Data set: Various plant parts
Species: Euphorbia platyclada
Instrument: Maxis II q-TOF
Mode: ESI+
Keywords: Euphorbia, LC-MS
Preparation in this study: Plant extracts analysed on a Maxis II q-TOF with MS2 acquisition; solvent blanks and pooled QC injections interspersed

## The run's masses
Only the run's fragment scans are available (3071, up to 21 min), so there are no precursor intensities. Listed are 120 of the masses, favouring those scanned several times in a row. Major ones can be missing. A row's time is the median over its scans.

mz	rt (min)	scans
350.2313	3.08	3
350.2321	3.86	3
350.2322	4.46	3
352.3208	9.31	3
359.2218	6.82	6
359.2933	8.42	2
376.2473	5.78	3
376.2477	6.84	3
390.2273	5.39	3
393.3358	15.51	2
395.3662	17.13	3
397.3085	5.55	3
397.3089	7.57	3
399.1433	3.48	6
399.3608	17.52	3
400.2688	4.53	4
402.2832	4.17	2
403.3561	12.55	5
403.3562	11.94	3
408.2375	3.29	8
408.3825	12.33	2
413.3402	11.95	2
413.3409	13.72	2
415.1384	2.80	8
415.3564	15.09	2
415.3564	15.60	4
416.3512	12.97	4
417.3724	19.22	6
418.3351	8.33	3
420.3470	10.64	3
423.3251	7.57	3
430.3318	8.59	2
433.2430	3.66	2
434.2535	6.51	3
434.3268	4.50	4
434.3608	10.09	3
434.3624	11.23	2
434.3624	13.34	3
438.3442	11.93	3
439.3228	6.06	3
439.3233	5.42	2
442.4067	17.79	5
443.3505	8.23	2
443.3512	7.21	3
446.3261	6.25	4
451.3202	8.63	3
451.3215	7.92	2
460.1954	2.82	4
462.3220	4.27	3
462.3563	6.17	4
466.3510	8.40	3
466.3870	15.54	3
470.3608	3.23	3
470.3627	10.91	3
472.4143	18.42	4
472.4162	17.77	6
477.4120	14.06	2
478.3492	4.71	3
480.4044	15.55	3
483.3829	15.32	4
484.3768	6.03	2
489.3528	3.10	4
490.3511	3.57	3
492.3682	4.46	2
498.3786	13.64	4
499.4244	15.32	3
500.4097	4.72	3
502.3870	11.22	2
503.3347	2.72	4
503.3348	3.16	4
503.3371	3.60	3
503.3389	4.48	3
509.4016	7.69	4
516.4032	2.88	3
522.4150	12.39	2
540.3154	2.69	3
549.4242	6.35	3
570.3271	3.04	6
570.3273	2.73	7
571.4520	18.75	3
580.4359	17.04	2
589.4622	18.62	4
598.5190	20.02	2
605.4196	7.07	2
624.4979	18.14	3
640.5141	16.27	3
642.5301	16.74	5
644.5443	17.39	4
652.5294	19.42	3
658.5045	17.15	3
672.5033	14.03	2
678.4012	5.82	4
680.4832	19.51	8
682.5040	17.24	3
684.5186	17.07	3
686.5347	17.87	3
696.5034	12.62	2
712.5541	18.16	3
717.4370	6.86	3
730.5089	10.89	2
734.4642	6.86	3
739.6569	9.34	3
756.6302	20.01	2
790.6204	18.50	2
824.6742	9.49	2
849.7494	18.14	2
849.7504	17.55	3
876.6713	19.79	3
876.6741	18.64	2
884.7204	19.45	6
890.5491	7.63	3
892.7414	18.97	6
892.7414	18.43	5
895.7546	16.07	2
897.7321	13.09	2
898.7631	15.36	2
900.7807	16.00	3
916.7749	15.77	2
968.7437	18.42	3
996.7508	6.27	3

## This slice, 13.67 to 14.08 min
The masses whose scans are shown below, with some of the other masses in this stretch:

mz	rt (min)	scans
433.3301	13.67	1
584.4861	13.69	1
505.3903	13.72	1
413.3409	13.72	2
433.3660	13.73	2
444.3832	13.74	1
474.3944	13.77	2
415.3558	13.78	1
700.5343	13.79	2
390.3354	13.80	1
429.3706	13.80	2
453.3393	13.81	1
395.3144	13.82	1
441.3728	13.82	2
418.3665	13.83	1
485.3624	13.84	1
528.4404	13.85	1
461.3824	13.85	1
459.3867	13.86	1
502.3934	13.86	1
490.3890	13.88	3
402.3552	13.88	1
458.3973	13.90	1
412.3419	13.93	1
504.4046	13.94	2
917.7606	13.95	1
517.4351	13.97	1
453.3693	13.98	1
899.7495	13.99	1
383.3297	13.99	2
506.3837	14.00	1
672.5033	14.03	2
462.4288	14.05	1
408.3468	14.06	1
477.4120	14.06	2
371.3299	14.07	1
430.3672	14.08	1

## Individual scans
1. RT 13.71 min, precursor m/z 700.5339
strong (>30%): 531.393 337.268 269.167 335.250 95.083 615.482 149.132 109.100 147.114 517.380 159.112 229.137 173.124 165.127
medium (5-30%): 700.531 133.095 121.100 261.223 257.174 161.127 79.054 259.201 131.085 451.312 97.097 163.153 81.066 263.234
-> Low-mass fragments fit 163.153 C6H19N4O+.

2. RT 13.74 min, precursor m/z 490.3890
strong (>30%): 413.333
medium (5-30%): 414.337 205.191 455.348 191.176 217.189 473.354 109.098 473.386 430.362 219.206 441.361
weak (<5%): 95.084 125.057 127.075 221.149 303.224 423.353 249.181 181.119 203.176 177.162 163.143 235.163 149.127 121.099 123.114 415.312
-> Ion formula C30H52NO4+; adduct and structure open. A better scan would help confirm this. Some main peaks are unassigned, so the spectrum may be mixed.

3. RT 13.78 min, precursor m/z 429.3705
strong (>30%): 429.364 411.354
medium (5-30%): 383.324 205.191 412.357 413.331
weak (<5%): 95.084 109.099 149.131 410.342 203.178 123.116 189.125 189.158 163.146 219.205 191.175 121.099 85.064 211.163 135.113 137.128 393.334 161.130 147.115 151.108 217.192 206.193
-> Candidate ion formulas, none certain: C24H49N2O4+ 0.08.

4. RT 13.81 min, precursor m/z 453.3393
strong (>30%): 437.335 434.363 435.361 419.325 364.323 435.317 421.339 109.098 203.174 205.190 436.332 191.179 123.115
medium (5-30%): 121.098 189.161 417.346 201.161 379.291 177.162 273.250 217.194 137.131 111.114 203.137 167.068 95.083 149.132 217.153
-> Tentative composition C30H45O3+. A better scan would help confirm this. Some main peaks are unassigned, so the spectrum may be mixed.

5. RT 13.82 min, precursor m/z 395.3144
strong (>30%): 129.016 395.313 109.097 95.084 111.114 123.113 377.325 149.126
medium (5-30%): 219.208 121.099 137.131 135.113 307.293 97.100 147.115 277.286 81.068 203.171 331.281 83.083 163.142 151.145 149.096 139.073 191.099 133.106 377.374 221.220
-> Ion formula C24H43O4+; adduct and structure open. Another ion of the same compound would help confirm this.

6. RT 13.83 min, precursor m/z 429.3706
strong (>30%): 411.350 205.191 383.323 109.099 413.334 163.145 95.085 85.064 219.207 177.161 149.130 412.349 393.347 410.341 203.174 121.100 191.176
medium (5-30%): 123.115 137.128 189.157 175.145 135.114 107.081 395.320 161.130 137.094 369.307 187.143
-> Precursor loses 2 H2O to 393.347.

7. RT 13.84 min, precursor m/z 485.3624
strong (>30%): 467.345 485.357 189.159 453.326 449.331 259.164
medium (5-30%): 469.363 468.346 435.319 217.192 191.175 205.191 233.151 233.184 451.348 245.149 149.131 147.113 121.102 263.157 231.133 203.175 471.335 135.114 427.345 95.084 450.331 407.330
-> Tentative composition C31H49O4+. A better scan would help confirm this. Some main peaks are unassigned, so the spectrum may be mixed.

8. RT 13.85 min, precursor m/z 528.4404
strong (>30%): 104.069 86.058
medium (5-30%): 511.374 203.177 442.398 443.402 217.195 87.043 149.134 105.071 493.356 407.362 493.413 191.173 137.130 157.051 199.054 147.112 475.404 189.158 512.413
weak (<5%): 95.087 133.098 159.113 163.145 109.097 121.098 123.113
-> Tentative composition C34H58NO3+.
Peak assignments: 86.058 = C4H8NO+; 87.043 = C4H7O2+; 95.087 = C7H11+; 104.069 = C4H10NO2+; 407.362 = C30H47+ (loss of C4H11NO3); 512.413 = C33H54NO3+ (loss of CH4)

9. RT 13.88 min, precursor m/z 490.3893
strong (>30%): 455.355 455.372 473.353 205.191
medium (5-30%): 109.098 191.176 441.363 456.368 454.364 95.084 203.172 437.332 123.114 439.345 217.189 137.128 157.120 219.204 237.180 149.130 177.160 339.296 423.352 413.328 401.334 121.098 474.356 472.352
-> Precursor loses H2O + NH3 to 455.355, 2 H2O to 454.364.

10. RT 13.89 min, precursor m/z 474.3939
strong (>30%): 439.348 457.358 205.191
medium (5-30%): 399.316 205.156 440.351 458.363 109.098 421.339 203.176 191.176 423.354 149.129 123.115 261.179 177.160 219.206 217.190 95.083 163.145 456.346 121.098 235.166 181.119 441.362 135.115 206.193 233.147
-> Ion formula C30H52NO3+; adduct and structure open. Another ion of the same compound would help confirm this.

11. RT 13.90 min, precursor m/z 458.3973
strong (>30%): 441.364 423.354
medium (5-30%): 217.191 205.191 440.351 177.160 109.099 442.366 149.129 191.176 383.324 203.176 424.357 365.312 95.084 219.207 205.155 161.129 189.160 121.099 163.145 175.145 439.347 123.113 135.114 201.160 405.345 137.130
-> Likely formula C30H48O2 ([M+NH4]+, ion C30H52NO2+).

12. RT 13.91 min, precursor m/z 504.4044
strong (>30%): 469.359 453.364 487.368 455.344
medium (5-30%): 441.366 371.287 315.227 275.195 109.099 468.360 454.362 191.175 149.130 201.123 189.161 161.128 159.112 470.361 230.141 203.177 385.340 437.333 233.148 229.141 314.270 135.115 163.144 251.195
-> Ion formula C31H54NO4+; adduct and structure open. A better scan would help confirm this.

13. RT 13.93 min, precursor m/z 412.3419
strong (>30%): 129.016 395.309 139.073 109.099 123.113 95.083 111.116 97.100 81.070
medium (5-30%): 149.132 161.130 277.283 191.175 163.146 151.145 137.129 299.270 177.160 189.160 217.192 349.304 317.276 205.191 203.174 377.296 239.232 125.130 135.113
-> Tentative composition C24H46NO4+. A better scan would help confirm this.

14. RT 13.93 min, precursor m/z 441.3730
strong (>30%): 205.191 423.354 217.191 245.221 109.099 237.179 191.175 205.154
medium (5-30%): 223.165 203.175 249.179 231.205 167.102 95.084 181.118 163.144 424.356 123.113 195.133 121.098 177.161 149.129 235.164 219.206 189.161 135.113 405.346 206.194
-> Candidate ion formulas, none certain: C25H49N2O4+ 0.10.

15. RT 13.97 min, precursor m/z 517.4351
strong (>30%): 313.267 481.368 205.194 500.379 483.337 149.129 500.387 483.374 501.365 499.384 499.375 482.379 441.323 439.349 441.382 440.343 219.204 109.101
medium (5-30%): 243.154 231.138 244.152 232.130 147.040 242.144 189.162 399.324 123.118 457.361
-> Low-mass fragments fit 123.118 C9H15+, 109.101 C8H13+.

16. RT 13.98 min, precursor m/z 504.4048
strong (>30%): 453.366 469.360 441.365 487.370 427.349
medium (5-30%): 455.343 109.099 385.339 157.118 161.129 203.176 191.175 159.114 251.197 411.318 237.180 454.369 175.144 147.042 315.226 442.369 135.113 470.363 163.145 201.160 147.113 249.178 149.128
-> Ion formula C31H54NO4+; adduct and structure open. A better scan would help confirm this. Some main peaks are unassigned, so the spectrum may be mixed.

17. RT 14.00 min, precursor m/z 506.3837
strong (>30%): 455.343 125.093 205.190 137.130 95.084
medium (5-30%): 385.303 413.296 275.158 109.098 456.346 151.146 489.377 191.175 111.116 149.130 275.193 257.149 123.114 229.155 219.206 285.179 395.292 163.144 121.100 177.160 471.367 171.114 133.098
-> Ion formula C30H52NO5+; adduct and structure open. A better scan would help confirm this. Some main peaks are unassigned, so the spectrum may be mixed.

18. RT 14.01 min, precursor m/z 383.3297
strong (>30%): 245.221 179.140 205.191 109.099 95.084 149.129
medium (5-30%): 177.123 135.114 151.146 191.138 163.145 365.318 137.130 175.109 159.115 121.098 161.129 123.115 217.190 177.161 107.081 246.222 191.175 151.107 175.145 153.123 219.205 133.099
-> Precursor loses H2O to 365.318. Candidate ion formulas, none certain: C22H43N2O3+ 0.35.

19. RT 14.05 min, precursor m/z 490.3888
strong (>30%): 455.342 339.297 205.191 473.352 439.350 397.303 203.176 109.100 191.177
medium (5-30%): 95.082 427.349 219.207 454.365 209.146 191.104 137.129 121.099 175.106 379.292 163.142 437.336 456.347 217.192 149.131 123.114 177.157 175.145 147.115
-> Ion formula C30H52NO4+; adduct and structure open. Some main peaks are unassigned, so the spectrum may be mixed.

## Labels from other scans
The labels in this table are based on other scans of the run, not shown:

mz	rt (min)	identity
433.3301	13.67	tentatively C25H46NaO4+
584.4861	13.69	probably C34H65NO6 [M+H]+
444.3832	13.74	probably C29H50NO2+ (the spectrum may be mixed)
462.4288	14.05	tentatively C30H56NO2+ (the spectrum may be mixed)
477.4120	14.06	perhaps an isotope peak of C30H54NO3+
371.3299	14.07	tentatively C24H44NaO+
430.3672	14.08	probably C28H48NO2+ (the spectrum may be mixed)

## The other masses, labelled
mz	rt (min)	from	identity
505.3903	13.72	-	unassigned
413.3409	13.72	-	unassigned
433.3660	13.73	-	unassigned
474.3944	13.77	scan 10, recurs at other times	probably C30H52NO3+ (perhaps background, or a peak's tail)
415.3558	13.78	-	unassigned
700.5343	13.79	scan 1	unassigned
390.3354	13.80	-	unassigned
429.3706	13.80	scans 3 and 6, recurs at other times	unassigned (perhaps background, or a peak's tail)
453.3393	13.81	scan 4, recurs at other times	tentatively C30H45O3+ (the spectrum may be mixed) (perhaps background, or a peak's tail)
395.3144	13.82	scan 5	probably C24H43O4+
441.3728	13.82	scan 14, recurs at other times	unassigned (perhaps background, or a peak's tail)
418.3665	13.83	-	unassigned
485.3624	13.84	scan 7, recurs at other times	tentatively C31H49O4+ (the spectrum may be mixed) (perhaps background, or a peak's tail)
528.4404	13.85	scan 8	tentatively C34H58NO3+
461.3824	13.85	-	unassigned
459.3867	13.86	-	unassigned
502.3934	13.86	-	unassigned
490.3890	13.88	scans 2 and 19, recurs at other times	probably C30H52NO4+ (the spectrum may be mixed) (perhaps background, or a peak's tail)
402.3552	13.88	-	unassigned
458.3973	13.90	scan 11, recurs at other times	probably C30H48O2 [M+NH4]+ (perhaps background, or a peak's tail)
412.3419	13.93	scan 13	tentatively C24H46NO4+
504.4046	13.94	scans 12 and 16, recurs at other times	probably C31H54NO4+ (perhaps background, or a peak's tail)
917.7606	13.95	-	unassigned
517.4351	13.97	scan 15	unassigned
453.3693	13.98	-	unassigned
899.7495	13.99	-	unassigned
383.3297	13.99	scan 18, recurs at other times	unassigned (perhaps background, or a peak's tail)
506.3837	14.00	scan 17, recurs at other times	probably C30H52NO5+ (the spectrum may be mixed) (perhaps background, or a peak's tail)
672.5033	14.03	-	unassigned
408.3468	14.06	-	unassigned